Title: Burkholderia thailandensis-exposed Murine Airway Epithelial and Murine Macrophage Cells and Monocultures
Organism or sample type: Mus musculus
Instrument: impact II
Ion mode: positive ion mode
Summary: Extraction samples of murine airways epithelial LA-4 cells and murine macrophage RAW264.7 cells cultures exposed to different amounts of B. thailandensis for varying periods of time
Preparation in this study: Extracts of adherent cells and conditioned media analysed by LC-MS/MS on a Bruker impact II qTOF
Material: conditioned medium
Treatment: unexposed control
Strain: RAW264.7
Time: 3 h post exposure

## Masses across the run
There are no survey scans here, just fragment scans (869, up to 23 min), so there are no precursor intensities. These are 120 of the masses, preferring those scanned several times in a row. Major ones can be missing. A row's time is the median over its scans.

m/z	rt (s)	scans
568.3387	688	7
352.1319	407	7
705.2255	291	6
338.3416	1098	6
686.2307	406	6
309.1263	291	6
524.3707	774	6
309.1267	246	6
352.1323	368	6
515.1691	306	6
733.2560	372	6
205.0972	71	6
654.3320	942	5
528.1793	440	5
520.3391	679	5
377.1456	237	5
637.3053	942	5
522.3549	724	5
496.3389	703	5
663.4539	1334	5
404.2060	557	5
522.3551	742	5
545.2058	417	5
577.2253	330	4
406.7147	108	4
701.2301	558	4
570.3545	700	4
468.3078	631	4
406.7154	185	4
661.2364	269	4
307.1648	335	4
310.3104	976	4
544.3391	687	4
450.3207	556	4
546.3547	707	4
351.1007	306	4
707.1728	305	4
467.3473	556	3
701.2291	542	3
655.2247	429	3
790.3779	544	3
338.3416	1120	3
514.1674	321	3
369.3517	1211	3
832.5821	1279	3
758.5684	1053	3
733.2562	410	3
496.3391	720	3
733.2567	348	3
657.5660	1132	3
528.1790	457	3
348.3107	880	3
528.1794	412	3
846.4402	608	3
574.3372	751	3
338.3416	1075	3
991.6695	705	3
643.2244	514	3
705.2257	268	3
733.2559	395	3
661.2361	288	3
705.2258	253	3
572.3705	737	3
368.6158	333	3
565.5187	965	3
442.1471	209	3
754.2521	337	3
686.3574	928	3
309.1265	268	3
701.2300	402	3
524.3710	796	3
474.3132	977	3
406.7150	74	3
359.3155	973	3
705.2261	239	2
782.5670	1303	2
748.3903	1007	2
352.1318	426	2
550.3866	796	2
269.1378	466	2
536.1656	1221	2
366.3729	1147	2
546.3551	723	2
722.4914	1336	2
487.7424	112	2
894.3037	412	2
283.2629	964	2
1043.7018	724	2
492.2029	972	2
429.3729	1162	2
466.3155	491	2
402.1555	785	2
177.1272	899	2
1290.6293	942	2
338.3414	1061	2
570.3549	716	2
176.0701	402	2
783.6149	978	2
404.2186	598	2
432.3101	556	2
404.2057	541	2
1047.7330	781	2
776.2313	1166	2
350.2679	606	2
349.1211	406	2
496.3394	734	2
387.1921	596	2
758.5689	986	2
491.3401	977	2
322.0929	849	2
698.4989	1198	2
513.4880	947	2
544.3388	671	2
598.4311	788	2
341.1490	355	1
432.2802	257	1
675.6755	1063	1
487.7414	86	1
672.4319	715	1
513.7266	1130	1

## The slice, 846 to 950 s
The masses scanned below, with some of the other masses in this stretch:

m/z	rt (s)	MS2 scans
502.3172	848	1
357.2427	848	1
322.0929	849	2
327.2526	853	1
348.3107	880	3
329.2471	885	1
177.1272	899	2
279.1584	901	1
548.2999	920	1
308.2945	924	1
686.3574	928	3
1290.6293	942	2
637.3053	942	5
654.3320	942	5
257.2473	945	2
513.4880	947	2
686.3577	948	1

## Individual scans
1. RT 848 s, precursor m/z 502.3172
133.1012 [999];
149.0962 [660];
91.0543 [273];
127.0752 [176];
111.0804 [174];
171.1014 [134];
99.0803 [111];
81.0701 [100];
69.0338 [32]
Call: Likely CCCc1ccc(C2OC(C(O)CO)C3OC(c4ccc(CCC)cc4)OC(CCC)C3O2)cc1 (C29H40O6, [M+NH4]+). Likely class: Benzene and substituted derivatives.
Chance of each structure for C29H40O6 [M+NH4]+:
- CCCc1ccc(C2OC(C(O)CO)C3OC(c4ccc(CCC)cc4)OC(CCC)C3O2)cc1 0.77
- something else 0.23
Annotated peaks:
- 171.1014 C9H15O3+
- 149.0962 C10H13O+
- 133.1012 C10H13+
- 127.0752 C7H11O2+
- 111.0804 C7H11O+
- 99.0803 C6H11O+
- 91.0543 C7H7+ benzyl/tropylium
- 81.0701 C6H9+

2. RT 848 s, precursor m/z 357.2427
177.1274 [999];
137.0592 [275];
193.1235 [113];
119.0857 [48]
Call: Likely formula C23H32O3 ([M+H]+, ion C23H33O3+). Likely class: Benzene and substituted derivatives.
Annotated peaks:
- 177.1274 C12H17O+ (loss of C11H16O2)
- 137.0592 C8H9O2+
- 119.0857 C9H11+

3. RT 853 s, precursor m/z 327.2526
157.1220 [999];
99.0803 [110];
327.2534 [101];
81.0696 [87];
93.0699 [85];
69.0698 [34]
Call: The ion is C19H35O4+.
Annotated peaks:
- 327.2534 C19H35O4+ (precursor)
- 157.1220 C9H17O2+ (loss of C10H18O2)
- 99.0803 C6H11O+
- 93.0699 C7H9+
- 81.0696 C6H9+

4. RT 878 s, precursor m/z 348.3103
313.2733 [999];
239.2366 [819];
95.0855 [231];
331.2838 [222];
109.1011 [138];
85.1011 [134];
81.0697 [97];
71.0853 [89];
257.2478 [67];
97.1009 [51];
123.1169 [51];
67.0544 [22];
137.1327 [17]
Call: C19H38O4, seen as [M+NH4]+: MG 16:0. (monoacylglycerol).
Annotated peaks:
- 331.2838 C19H39O4+ (loss of NH3)
- 313.2733 C19H37O3+ (loss of H2O + NH3)
- 257.2478 C16H33O2+ (loss of C3H9NO2)
- 239.2366 C16H31O+
- 137.1327 C10H17+
- 123.1169 C9H15+
- 109.1011 C8H13+
- 97.1009 C7H13+
- 95.0855 C7H11+
- 85.1011 C6H13+
- 81.0697 C6H9+
- 71.0853 C5H11+

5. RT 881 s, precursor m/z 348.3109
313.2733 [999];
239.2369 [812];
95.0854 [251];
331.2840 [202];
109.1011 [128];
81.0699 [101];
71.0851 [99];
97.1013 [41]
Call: MG 16:0, C19H38O4, [M+NH4]+ (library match). Belongs to monoacylglycerol.
Annotated peaks:
- 331.2840 C19H39O4+ (loss of NH3)
- 313.2733 C19H37O3+ (loss of H2O + NH3)
- 239.2369 C16H31O+
- 109.1011 C8H13+
- 97.1013 C7H13+
- 95.0854 C7H11+
- 81.0699 C6H9+
- 71.0851 C5H11+

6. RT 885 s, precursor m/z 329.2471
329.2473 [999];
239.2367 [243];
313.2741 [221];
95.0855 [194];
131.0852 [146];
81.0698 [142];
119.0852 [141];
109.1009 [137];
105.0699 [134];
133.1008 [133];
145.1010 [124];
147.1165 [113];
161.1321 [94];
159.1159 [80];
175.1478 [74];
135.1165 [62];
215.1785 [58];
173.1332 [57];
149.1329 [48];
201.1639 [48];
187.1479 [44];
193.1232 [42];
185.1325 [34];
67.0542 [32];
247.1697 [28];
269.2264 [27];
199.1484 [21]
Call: The ion is C22H33O2+.
Annotated peaks:
- 329.2473 C22H33O2+ (precursor)
- 269.2264 C20H29+ (loss of C2H4O2)
- 247.1697 C16H23O2+ (loss of C6H10)
- 215.1785 C16H23+ (loss of C6H10O2)
- 201.1639 C15H21+ (loss of C7H12O2)
- 199.1484 C15H19+ (loss of C7H14O2)
- 187.1479 C14H19+ (loss of C8H14O2)
- 185.1325 C14H17+ (loss of C8H16O2)
- 175.1478 C13H19+ (loss of C9H14O2)
- 173.1332 C13H17+ (loss of C9H16O2)
- 161.1321 C12H17+ (loss of C10H16O2)
- 159.1159 C12H15+ (loss of C10H18O2)
- 149.1329 C11H17+ (loss of C11H16O2)
- 147.1165 C11H15+ (loss of C11H18O2)
- 145.1010 C11H13+ (loss of C11H20O2)
- 135.1165 C10H15+ (loss of C12H18O2)
- 133.1008 C10H13+ (loss of C12H20O2)
- 131.0852 C10H11+ (loss of C12H22O2)
- 119.0852 C9H11+
- 109.1009 C8H13+
- 105.0699 C8H9+
- 95.0855 C7H11+
- 81.0698 C6H9+
- 67.0542 C5H7+

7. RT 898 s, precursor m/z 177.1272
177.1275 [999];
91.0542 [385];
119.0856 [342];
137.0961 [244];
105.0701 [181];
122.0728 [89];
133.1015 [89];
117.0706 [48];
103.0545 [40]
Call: The ion is C12H17O+.
Annotated peaks:
- 177.1275 C12H17O+ (precursor)
- 137.0961 C9H13O+ (loss of C3H4)
- 133.1015 C10H13+ (loss of C2H4O)
- 122.0728 C8H10O+•
- 119.0856 C9H11+ (loss of C3H6O)
- 117.0706 C9H9+ (loss of C3H8O)
- 105.0701 C8H9+ (loss of C4H8O)
- 103.0545 C8H7+ (loss of C4H10O)
- 91.0542 C7H7+ (loss of C5H10O)

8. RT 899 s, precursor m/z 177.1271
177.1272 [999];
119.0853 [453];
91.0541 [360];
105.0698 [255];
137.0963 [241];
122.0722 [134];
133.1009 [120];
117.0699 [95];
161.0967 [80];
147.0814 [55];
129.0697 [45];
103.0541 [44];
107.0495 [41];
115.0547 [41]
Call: The ion is C12H17O+.
Annotated peaks:
- 177.1272 C12H17O+ (precursor)
- 161.0967 C11H13O+ (loss of CH4)
- 137.0963 C9H13O+ (loss of C3H4)
- 133.1009 C10H13+ (loss of C2H4O)
- 129.0697 C10H9+
- 122.0722 C8H10O+•
- 119.0853 C9H11+ (loss of C3H6O)
- 117.0699 C9H9+ (loss of C3H8O)
- 115.0547 C9H7+
- 107.0495 C7H7O+ (loss of C5H10)
- 105.0698 C8H9+ (loss of C4H8O)
- 103.0541 C8H7+ (loss of C4H10O)
- 91.0541 C7H7+ (loss of C5H10O)

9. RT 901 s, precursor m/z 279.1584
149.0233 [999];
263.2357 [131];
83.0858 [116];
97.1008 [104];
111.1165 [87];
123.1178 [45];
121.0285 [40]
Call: Tentatively Dibutyl phthalate, CCCCOC(=O)c1ccccc1C(=O)OCCCC or a related isomer (C16H22O4, [M+H]+). Likely class: Benzene and substituted derivatives.
Annotated peaks:
- 149.0233 C8H5O3+ (loss of C8H18O)
- 111.1165 C8H15+ (loss of C8H8O4)
- 97.1008 C7H13+ (loss of C9H10O4)
- 83.0858 C6H11+ (loss of C10H12O4)

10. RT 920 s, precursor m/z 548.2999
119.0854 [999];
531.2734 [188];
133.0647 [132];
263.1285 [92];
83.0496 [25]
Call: Neutral losses: NH3 to 531.2734. Tentative formulas, best first: C33H42NO6+, score 0.83; C28H47NNaO6S+, score 0.08. Assuming C33H42NO6+: fragments: 531.2734 C33H39O6+, 263.1285 C15H19O4+, 133.0647 C9H9O+, 119.0854 C9H11+. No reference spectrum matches.

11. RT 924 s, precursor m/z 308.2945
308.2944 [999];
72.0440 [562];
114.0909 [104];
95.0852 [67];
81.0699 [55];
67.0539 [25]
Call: A weak lead: FA 18:2 amide of ethylamine, C20H37NO, [M+H]+.
Annotated peaks:
- 308.2944 C20H38NO+ (precursor)
- 114.0909 C6H12NO+ (loss of C14H26)
- 95.0852 C7H11+
- 81.0699 C6H9+
- 72.0440 C3H6NO+
- 67.0539 C5H7+

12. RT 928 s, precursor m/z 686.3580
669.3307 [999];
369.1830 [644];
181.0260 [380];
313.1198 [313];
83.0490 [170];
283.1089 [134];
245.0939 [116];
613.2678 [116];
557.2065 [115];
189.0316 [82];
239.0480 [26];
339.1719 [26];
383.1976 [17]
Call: Likely formula C34H54O9P2 ([M+NH4]+, ion C34H58NO9P2+).
Annotated peaks:
- 669.3307 C34H55O9P2+ (loss of NH3)
- 613.2678 C30H47O9P2+ (loss of C4H11N)
- 557.2065 C26H39O9P2+ (loss of C8H19N)
- 313.1198 C15H22O5P+
- 283.1089 C14H20O4P+
- 245.0939 C11H18O4P+
- 189.0316 C7H10O4P+
- 181.0260 C5H10O5P+
- 83.0490 C5H7O+

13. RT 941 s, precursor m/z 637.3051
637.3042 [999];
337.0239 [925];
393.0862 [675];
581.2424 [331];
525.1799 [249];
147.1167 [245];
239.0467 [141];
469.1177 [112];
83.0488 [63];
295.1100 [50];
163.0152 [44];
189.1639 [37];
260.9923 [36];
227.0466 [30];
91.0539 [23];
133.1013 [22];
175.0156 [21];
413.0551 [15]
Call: Tentatively CC(C)(C)c1ccc(OP2(=O)OCC3(CO2)COP(=O)(Oc2ccc(C(C)(C)C)cc2C(C)(C)C)OC3)c(C(C)(C)C)c1 (C33H50O8P2, [M+H]+).
Chance of each structure for C33H50O8P2 [M+H]+:
- CC(C)(C)c1ccc(OP2(=O)OCC3(CO2)COP(=O)(Oc2ccc(C(C)(C)C)cc2C(C)(C)C)OC3)c(C(C)(C)C)c1 0.63
- something else 0.37
Annotated peaks:
- 637.3042 C33H51O8P2+ (precursor)
- 581.2424 C29H43O8P2+ (loss of C4H8)
- 525.1799 C25H35O8P2+ (loss of C8H16)
- 469.1177 C21H27O8P2+ (loss of C12H24)
- 393.0862 C15H23O8P2+
- 337.0239 C11H15O8P2+
- 239.0467 C11H12O4P+
- 163.0152 C5H8O4P+
- 147.1167 C11H15+
- 83.0488 C5H7O+

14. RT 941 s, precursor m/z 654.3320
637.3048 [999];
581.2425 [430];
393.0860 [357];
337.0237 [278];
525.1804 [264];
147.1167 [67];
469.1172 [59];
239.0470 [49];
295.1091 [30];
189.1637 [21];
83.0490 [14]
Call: Appears at about the same time as scan 13, and the two masses fit one molecule, C33H50O8P2, as [M+H]+ there and [M+NH4]+ here. Tentatively CC(C)(C)c1ccc(OP2(=O)OCC3(CO2)COP(=O)(Oc2ccc(C(C)(C)C)cc2C(C)(C)C)OC3)c(C(C)(C)C)c1 (C33H50O8P2, [M+NH4]+). Likely class: Organic phosphoric acids and derivatives.
Chance of each structure for C33H50O8P2 [M+NH4]+:
- CC(C)(C)c1ccc(OP2(=O)OCC3(CO2)COP(=O)(Oc2ccc(C(C)(C)C)cc2C(C)(C)C)OC3)c(C(C)(C)C)c1 0.66
- something else 0.34
Annotated peaks:
- 637.3048 C33H51O8P2+ (loss of NH3)
- 581.2425 C29H43O8P2+ (loss of C4H11N)
- 525.1804 C25H35O8P2+ (loss of C8H19N)
- 469.1172 C21H27O8P2+ (loss of C12H27N)
- 393.0860 C15H23O8P2+
- 337.0237 C11H15O8P2+
- 239.0470 C11H12O4P+
- 147.1167 C11H15+

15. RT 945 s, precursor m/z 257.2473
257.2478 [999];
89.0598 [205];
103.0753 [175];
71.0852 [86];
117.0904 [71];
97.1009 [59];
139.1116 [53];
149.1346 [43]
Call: The ion is C16H33O2+. Possibly formed in the source.
Annotated peaks:
- 257.2478 C16H33O2+ (precursor)
- 139.1116 C9H15O+
- 117.0904 C6H13O2+ (loss of C10H20)
- 103.0753 C5H11O2+ (loss of C11H22)
- 97.1009 C7H13+ (loss of C9H20O2)
- 71.0852 C5H11+ (loss of C11H22O2)

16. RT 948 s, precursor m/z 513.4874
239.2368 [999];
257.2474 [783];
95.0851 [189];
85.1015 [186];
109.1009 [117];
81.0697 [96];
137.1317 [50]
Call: The ion is C32H65O4+.
Annotated peaks:
- 257.2474 C16H33O2+
- 239.2368 C16H31O+
- 137.1317 C10H17+
- 109.1009 C8H13+
- 95.0851 C7H11+
- 85.1015 C6H13+
- 81.0697 C6H9+

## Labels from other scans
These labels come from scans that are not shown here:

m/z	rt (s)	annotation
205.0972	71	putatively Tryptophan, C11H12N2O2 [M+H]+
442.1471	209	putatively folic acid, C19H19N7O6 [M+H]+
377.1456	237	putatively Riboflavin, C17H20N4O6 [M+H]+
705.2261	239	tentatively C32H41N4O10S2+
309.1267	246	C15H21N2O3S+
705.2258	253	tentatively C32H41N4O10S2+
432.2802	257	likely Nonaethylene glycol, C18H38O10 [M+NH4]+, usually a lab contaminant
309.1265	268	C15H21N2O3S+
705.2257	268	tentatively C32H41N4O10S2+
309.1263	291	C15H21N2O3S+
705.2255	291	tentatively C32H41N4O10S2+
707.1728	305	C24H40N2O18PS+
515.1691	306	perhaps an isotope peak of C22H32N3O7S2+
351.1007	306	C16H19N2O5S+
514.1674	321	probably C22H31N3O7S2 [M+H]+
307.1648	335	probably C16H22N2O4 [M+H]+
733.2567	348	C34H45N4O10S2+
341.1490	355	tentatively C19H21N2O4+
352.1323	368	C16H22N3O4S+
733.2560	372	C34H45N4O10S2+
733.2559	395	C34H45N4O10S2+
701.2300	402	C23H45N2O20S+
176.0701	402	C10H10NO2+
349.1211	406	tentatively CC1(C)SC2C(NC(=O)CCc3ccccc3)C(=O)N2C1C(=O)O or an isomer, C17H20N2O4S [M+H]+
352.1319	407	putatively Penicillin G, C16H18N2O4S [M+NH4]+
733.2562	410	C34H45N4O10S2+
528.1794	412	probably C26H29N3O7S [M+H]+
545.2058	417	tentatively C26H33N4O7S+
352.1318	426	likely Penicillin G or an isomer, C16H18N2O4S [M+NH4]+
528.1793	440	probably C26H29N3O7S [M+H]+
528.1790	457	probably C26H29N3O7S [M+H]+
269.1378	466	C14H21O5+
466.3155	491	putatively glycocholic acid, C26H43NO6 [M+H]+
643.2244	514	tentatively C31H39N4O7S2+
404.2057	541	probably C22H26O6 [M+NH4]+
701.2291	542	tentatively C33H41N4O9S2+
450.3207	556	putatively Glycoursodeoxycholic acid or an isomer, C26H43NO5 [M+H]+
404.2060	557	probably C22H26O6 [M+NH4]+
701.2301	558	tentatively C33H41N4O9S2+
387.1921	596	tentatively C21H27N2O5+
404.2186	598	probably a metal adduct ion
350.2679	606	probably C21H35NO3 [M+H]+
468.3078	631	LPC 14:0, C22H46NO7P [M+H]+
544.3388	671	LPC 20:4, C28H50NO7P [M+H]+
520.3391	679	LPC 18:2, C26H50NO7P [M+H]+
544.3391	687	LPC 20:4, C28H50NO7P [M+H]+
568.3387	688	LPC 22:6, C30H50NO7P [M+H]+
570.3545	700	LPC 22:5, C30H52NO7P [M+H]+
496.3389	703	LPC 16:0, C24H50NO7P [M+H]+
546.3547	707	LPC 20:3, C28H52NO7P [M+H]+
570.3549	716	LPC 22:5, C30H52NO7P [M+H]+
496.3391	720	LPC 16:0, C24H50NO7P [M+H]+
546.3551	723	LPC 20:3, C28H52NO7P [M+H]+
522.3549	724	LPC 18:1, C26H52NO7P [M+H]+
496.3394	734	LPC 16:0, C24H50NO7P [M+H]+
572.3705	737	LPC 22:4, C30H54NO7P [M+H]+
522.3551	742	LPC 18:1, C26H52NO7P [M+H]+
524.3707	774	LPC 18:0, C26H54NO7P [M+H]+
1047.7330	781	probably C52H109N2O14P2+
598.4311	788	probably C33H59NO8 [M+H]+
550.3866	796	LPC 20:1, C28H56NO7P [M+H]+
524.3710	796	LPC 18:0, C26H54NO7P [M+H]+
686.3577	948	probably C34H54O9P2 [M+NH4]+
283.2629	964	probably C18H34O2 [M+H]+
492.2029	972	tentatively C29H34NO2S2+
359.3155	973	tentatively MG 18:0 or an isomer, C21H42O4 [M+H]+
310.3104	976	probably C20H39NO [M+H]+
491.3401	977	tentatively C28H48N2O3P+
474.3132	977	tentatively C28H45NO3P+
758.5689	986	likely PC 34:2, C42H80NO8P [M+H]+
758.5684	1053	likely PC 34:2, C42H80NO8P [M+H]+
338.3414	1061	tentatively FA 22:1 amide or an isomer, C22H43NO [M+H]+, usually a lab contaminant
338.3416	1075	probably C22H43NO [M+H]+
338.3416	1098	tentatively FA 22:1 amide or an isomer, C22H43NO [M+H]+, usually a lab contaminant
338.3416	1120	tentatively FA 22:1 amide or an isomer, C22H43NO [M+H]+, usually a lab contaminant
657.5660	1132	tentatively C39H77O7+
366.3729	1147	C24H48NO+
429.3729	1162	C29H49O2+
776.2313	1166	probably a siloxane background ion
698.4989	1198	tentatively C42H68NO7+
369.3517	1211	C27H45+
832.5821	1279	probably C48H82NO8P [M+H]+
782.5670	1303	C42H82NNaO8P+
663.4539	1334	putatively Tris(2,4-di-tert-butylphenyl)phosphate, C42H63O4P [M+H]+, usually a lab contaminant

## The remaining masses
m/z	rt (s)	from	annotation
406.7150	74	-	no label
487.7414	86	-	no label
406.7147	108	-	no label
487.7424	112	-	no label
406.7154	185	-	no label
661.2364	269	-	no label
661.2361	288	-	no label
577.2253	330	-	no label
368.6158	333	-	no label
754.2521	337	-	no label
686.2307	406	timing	probably [2M+NH4]+ of the molecule that gives 352.1319 (putatively Penicillin G)
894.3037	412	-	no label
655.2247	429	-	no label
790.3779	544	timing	probably [2M+NH4]+ of the molecule that gives 404.2057 (C22H26O6)
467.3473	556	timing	probably [M+NH4]+ of the molecule that gives 450.3207 (putatively Glycoursodeoxycholic acid or an isomer)
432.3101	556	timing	probably [M+H-H2O]+ of the molecule that gives 450.3207 (putatively Glycoursodeoxycholic acid or an isomer)
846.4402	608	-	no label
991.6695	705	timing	probably [2M+H]+ of the molecule that gives 496.3389 (LPC 16:0)
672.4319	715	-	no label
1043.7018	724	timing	probably [2M+H]+ of the molecule that gives 522.3549 (LPC 18:1)
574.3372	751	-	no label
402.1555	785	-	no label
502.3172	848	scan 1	likely CCCc1ccc(C2OC(C(O)CO)C3OC(c4ccc(CCC)cc4)OC(CCC)C3O2)cc1, C29H40O6 [M+NH4]+
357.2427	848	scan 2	probably C23H32O3 [M+H]+
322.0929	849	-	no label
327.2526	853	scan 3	C19H35O4+
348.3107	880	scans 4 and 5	putatively MG 16:0, C19H38O4 [M+NH4]+
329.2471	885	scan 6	C22H33O2+
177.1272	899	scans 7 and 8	C12H17O+
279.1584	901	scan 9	tentatively Dibutyl phthalate or an isomer, C16H22O4 [M+H]+, usually a lab contaminant
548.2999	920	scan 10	no label
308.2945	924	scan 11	tentatively FA 18:2 amide of ethylamine, C20H37NO [M+H]+
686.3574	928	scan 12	probably C34H54O9P2 [M+NH4]+
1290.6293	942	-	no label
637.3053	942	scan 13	tentatively CC(C)(C)c1ccc(OP2(=O)OCC3(CO2)COP(=O)(Oc2ccc(C(C)(C)C)cc2C(C)(C)C)OC3)c(C(C)(C)C)c1, C33H50O8P2 [M+H]+, usually a lab contaminant
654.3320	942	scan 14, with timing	probably [M+NH4]+ of the molecule that gives 637.3053 (C33H50O8P2), usually a lab contaminant
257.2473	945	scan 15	C16H33O2+
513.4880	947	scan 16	C32H65O4+
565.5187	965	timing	probably [2M+H]+ of the molecule that gives 283.2629 (C18H34O2)
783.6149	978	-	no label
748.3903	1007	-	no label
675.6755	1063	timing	probably [2M+H]+ of the molecule that gives 338.3414 (tentatively FA 22:1 amide or an isomer), usually a lab contaminant
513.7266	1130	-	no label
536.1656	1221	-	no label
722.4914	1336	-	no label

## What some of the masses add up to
- At 407 s, 2 masses probably come from one molecule, putatively Penicillin G (C16H18N2O4S): 352.1319 [M+NH4]+ and 686.2307 [2M+NH4]+.
- At 541 s, 2 masses probably come from one molecule, C22H26O6: 404.2057 [M+NH4]+ and 790.3779 [2M+NH4]+.
- At 556 s, 3 masses probably come from one molecule, putatively Glycoursodeoxycholic acid or an isomer (C26H43NO5): 450.3207 [M+H]+, 467.3473 [M+NH4]+ and 432.3101 [M+H-H2O]+.
- At 703 s, 2 masses probably come from one molecule, LPC 16:0 (C24H50NO7P): 496.3389 [M+H]+ and 991.6695 [2M+H]+.
- At 724 s, 2 masses probably come from one molecule, LPC 18:1 (C26H52NO7P): 522.3549 [M+H]+ and 1043.7018 [2M+H]+.
- At 942 s, 2 masses probably come from one molecule, tentatively CC(C)(C)c1ccc(OP2(=O)OCC3(CO2)COP(=O)(Oc2ccc(C(C)(C)C)cc2C(C)(C)C)OC3)c(C(C)(C)C)c1 (C33H50O8P2), usually a lab contaminant: 637.3053 [M+H]+ and 654.3320 [M+NH4]+.
- At 964 s, 2 masses probably come from one molecule, C18H34O2: 283.2629 [M+H]+ and 565.5187 [2M+H]+.
- At 1061 s, 2 masses probably come from one molecule, tentatively FA 22:1 amide or an isomer (C22H43NO), usually a lab contaminant: 338.3414 [M+H]+ and 675.6755 [2M+H]+.